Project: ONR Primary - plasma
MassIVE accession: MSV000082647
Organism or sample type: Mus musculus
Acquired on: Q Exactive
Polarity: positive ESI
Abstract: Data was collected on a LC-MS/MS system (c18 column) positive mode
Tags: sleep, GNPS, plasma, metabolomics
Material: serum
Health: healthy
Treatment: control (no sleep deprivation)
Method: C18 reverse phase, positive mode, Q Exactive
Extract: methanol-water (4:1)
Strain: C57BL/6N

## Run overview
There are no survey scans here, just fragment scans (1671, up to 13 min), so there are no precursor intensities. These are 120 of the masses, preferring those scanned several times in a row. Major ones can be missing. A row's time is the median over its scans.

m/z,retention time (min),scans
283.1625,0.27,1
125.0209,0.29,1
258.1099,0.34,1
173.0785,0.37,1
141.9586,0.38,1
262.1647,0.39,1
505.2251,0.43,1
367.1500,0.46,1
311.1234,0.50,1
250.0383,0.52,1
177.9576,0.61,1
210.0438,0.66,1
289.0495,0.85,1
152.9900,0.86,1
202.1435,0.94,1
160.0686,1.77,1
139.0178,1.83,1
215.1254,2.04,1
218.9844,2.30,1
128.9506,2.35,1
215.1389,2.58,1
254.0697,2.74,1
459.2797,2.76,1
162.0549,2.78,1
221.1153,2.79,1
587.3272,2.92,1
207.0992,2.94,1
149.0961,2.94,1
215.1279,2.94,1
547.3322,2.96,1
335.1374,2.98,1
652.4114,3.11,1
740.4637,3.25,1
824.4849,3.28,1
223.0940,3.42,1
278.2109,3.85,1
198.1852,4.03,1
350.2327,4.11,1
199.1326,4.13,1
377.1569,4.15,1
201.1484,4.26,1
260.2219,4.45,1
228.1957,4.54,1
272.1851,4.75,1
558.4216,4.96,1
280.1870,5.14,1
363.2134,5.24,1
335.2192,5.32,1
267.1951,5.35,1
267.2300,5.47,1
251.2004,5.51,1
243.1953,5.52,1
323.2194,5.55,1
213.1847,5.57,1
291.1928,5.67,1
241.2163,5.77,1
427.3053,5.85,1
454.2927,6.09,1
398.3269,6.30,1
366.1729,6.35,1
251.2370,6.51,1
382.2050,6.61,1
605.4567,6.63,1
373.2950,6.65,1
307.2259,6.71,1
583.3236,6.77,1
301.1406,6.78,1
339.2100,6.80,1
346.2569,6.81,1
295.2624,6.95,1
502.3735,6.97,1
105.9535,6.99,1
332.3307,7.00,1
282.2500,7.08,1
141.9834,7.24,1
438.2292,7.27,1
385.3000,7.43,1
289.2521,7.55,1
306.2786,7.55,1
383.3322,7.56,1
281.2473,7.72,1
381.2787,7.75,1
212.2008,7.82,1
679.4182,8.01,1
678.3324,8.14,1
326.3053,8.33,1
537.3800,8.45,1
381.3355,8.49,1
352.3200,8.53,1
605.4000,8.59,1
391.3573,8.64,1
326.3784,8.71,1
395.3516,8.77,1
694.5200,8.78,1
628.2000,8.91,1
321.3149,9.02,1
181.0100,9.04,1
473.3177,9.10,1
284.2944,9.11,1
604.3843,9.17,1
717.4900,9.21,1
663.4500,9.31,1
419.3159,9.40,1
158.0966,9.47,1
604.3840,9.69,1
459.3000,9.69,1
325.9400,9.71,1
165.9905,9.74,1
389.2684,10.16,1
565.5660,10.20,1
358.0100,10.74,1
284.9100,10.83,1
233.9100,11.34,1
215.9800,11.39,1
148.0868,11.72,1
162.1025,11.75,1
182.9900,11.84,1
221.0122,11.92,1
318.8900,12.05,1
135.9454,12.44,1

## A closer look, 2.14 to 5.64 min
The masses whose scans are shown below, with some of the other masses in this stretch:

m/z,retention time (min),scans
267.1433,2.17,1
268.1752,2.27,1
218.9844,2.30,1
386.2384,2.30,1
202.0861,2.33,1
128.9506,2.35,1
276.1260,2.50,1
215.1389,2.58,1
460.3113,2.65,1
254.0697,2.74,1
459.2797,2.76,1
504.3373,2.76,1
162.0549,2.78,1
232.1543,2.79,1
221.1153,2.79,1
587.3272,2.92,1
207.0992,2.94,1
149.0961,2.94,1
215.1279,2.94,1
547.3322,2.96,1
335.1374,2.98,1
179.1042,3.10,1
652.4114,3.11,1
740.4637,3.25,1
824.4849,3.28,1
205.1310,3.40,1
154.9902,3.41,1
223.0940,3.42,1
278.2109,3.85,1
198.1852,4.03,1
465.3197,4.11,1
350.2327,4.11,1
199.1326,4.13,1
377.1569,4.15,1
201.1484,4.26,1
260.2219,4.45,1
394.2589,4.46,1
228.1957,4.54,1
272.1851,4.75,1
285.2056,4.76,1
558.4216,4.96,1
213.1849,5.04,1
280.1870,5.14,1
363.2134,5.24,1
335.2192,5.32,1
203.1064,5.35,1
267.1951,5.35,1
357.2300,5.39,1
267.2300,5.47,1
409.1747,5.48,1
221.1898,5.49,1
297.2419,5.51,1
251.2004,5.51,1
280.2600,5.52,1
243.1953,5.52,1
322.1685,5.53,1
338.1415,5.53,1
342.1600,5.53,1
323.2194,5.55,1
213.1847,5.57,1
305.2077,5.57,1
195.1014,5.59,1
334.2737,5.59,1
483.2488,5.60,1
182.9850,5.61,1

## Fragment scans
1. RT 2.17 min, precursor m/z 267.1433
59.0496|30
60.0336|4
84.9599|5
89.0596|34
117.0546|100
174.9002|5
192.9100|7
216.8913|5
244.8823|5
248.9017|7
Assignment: Likely formula C11H22O7 ([M+H]+, ion C11H23O7+). Likely class: Carboxylic acids and derivatives.
Possible structures for C11H22O7 [M+H]+ (probability): 0.26 COC(=O)COCCOCCOCCOCCO; 0.74 other
Peaks: m/z 59.0496 C3H7O+; m/z 89.0596 C4H9O2+; m/z 117.0546 C5H9O3+

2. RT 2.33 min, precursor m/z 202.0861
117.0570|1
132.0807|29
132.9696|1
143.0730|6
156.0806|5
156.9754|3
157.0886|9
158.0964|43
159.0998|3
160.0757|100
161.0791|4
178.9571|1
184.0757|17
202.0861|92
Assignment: The ion is C12H12NO2+.
Peaks: m/z 132.0807 C9H10N+ (loss of C3H2O2); m/z 156.0806 C11H10N+ (loss of CH2O2); m/z 158.0964 C11H12N+ (loss of CO2); m/z 160.0757 C10H10NO+ (loss of C2H2O); m/z 184.0757 C12H10NO+ (loss of H2O); m/z 202.0861 precursor

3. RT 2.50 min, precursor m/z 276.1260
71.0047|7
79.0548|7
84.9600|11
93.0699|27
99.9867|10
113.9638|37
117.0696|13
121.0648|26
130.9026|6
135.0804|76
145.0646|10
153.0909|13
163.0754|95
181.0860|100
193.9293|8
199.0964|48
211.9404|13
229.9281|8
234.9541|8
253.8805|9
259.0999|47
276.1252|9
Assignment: The ion is C12H22NO4S+.
Peaks: m/z 79.0548 C6H7+; m/z 93.0699 C7H9+; m/z 117.0696 C9H9+; m/z 121.0648 C8H9O+; m/z 135.0804 C9H11O+; m/z 145.0646 C10H9O+; m/z 153.0909 C9H13O2+; m/z 163.0754 C10H11O2+; m/z 181.0860 C10H13O3+; m/z 199.0964 C10H15O4+ (loss of C2H7NS); m/z 259.0999 C12H19O4S+ (loss of NH3); m/z 276.1252 precursor

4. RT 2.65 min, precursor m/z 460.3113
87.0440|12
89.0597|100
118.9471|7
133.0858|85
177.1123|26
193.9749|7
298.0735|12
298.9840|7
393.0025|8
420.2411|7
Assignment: Likely formula C20H42O10 ([M+NH4]+, ion C20H46NO10+).
Possible structures for C20H42O10 [M+NH4]+ (probability): 0.48 OCCOCCOCCOCCOCCCCOCCOCCOCCOCCO; 0.08 PEG-10EO, CCOCCOCCOCCOCCOCCOCCOCCOCCOCCO; 0.44 other
Peaks: m/z 87.0440 C4H7O2+; m/z 89.0597 C4H9O2+; m/z 133.0858 C6H13O3+; m/z 177.1123 C8H17O4+

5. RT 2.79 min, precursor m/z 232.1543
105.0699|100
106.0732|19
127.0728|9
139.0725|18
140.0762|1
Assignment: The ion is C11H22NO4+. Another ion of the same compound would help confirm this.
Peaks: m/z 105.0699 C8H9+

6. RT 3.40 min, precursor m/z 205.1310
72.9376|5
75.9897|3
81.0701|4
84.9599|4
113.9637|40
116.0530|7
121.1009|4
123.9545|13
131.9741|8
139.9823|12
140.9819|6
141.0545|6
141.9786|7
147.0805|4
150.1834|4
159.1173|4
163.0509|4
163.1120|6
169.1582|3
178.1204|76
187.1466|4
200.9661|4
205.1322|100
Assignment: Tentative composition C10H18N2NaO+.
Peaks: m/z 81.0701 C6H9+; m/z 121.1009 C9H13+ (loss of CH5N2NaO); m/z 178.1204 C9H17NNaO+ (loss of HCN); m/z 205.1322 precursor

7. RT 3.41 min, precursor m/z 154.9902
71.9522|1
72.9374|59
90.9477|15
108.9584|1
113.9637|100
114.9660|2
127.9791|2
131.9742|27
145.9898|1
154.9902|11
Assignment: Likely inorganic or metal-containing ion.

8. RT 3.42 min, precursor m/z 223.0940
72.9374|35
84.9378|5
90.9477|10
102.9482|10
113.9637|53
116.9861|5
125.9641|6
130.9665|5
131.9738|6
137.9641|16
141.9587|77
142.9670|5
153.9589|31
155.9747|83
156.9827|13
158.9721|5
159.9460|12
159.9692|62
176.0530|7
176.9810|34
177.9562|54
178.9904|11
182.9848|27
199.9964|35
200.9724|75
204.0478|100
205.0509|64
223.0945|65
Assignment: Tentative composition C10H16NaO4+. Much of the strong signal is not assigned to this ion.

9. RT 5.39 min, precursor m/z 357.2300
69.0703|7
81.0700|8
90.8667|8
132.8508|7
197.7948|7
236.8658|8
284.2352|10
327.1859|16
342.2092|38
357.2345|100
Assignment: By mass alone: 81.0700 C6H9+, 69.0703 C5H9+. Formula: undetermined. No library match.

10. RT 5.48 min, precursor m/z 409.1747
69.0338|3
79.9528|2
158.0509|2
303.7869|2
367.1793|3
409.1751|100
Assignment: Tentative composition C21H26N2NaO5+. Another ion of the same compound would help confirm this.

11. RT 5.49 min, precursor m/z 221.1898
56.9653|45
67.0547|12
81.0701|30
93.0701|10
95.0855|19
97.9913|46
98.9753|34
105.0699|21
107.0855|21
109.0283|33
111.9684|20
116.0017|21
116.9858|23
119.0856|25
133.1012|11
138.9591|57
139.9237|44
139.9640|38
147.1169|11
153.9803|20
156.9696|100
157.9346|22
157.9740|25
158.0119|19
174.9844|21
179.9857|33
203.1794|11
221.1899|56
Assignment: Tentative composition C15H25O+. Much of the strong signal is not assigned to this ion.

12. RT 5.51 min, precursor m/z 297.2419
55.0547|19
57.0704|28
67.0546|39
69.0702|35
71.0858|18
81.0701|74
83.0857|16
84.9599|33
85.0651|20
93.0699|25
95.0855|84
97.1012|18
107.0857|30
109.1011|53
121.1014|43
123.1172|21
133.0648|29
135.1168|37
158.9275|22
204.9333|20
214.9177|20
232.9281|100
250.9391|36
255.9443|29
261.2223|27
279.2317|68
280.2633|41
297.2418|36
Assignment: The ion is C18H33O3+.
Peaks: m/z 55.0547 C4H7+; m/z 57.0704 C4H9+; m/z 67.0546 C5H7+; m/z 69.0702 C5H9+; m/z 71.0858 C5H11+; m/z 81.0701 C6H9+; m/z 83.0857 C6H11+; m/z 85.0651 C5H9O+; m/z 93.0699 C7H9+; m/z 95.0855 C7H11+; m/z 97.1012 C7H13+; m/z 107.0857 C8H11+; m/z 109.1011 C8H13+; m/z 121.1014 C9H13+; m/z 123.1172 C9H15+; m/z 133.0648 C9H9O+; m/z 135.1168 C10H15+; m/z 261.2223 C18H29O+ (loss of 2 H2O); m/z 279.2317 C18H31O2+ (loss of H2O); m/z 297.2418 precursor

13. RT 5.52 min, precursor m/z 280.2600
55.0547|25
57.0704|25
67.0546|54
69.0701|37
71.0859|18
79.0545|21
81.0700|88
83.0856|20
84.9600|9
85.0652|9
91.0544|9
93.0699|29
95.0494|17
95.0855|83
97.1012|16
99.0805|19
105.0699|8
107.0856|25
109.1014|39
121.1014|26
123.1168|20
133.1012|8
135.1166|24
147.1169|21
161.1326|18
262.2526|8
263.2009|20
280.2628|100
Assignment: By mass alone: 79.0545 C6H7+, 71.0859 C5H11+, 69.0701 C5H9+, 67.0546 C5H7+, 57.0704 C4H9+, 55.0547 C4H7+. Formula: undetermined. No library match.

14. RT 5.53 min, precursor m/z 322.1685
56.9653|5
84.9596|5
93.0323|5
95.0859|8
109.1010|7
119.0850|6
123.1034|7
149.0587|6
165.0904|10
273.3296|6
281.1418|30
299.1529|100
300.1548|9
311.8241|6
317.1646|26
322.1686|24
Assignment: By mass alone: 119.0850 C9H11+, 109.1010 C8H13+, 95.0859 C7H11+. Formula: undetermined. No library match.

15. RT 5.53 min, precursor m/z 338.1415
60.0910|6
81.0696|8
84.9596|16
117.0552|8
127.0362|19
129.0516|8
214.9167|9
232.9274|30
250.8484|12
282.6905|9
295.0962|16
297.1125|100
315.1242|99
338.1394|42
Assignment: By mass alone: 117.0552 C5H9O3+, 81.0696 C6H9+. Formula: undetermined. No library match.

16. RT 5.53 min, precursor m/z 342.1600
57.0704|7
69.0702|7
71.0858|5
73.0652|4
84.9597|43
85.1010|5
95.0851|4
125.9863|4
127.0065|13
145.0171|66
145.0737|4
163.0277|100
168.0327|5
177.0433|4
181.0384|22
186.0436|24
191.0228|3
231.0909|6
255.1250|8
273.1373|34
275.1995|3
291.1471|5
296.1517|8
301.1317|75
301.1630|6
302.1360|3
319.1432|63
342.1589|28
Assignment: Likely metal adduct ion.

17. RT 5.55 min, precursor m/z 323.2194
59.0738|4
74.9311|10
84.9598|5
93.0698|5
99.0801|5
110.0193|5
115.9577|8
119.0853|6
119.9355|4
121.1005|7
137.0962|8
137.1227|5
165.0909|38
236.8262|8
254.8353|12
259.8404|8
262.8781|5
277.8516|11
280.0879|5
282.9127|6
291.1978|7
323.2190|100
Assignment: By mass alone: 119.0853 C9H11+, 93.0698 C7H9+. Formula: undetermined. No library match.

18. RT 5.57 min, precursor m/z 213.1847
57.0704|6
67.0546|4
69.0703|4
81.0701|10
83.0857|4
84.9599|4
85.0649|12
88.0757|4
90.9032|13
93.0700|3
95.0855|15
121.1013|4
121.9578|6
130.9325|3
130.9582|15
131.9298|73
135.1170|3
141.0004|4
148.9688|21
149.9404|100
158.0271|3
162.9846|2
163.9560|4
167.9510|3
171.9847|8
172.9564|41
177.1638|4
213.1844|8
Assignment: Likely inorganic or metal-containing ion.

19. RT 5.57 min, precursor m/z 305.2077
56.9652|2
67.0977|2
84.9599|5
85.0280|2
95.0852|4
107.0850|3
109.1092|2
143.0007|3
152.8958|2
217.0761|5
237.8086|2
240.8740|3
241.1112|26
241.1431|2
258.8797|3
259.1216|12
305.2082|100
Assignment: Tentative composition C17H30NaO3+. Another ion of the same compound would help confirm this.

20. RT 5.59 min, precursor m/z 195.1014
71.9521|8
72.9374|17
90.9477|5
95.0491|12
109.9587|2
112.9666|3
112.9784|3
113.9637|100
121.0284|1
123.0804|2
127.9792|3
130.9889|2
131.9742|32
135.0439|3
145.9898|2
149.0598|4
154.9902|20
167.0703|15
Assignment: Likely formula C11H14O3 ([M+H]+, ion C11H15O3+). Much of the strong signal is not assigned to this ion.

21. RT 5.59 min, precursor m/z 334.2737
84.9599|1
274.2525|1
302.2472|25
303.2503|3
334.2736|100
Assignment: Likely formula C21H35NO2 ([M+H]+, ion C21H36NO2+).
Peaks: m/z 274.2525 C19H32N+ (loss of C2H4O2); m/z 302.2472 C20H32NO+ (loss of CH4O); m/z 334.2736 precursor

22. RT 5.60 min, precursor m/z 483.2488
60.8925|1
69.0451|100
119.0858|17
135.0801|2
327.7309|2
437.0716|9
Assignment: Ranked ion formulas (unconfirmed): C27H35N2O6+, score 0.52. The first would be C27H34N2O6 as [M+H]+. If C27H35N2O6+: assigned product ions: 119.0858 C9H11+, 69.0451 C3H5N2+. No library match.

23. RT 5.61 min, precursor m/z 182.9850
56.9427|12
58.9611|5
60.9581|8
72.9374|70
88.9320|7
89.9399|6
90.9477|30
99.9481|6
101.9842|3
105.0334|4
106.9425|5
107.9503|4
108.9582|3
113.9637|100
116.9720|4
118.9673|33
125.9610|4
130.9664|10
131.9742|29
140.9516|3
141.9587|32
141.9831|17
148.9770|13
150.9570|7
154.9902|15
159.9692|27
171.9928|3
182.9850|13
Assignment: Likely inorganic or metal-containing ion.

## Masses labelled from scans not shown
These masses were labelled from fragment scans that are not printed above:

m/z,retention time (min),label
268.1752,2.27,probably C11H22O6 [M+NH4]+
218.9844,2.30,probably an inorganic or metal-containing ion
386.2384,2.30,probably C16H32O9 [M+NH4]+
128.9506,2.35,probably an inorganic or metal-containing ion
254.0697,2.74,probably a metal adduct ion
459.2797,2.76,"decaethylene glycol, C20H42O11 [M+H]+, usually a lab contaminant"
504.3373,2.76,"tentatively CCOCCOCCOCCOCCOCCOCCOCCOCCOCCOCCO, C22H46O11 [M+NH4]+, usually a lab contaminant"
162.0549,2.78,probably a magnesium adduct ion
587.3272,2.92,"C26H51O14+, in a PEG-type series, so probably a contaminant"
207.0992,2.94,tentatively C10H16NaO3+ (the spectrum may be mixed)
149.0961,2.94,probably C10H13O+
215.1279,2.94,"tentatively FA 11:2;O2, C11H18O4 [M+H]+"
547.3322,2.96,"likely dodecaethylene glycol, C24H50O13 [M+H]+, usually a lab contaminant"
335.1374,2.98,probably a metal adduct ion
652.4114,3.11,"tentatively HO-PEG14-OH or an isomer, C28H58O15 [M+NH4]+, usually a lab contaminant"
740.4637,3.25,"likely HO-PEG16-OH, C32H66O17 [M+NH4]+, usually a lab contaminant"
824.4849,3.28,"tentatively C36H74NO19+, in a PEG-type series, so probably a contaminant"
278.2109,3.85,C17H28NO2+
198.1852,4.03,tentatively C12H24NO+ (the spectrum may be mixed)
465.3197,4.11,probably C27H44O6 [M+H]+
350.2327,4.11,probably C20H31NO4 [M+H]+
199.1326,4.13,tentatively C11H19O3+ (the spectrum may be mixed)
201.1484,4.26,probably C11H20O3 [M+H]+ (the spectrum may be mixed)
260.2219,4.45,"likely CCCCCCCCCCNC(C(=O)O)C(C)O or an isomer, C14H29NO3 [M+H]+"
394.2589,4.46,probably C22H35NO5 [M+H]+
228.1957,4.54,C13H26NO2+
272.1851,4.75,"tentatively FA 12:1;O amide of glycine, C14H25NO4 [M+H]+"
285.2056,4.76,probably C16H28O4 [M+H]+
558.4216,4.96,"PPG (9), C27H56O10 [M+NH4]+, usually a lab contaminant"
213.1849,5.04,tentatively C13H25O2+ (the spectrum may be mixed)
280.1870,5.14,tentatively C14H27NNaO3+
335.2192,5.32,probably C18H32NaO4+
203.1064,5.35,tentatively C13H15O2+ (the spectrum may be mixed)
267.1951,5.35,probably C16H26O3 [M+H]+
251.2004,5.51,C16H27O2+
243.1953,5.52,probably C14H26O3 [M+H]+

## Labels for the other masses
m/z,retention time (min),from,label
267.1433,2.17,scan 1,probably C11H22O7 [M+H]+
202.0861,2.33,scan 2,C12H12NO2+
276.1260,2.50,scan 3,C12H22NO4S+
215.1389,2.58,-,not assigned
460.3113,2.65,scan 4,probably C20H42O10 [M+NH4]+
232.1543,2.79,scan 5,probably C11H22NO4+
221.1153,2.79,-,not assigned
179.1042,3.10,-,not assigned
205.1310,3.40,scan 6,tentatively C10H18N2NaO+
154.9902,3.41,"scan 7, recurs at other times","probably an inorganic or metal-containing ion (perhaps background, or a peak's tail)"
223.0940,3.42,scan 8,tentatively C10H16NaO4+ (the spectrum may be mixed)
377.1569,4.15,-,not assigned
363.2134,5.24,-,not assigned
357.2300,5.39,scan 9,not assigned
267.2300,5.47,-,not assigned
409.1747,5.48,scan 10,tentatively C21H26N2NaO5+
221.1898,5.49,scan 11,tentatively C15H25O+ (the spectrum may be mixed)
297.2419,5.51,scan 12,C18H33O3+
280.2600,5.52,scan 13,not assigned
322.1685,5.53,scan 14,not assigned
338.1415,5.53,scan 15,not assigned
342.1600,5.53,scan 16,probably a metal adduct ion
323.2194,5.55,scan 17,not assigned
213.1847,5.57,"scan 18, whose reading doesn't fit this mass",not assigned
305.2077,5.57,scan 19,tentatively C17H30NaO3+
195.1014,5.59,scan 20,probably C11H14O3 [M+H]+ (the spectrum may be mixed)
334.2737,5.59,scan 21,probably C21H35NO2 [M+H]+
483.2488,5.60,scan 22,not assigned
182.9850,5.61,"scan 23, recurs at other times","probably an inorganic or metal-containing ion (perhaps background, or a peak's tail)"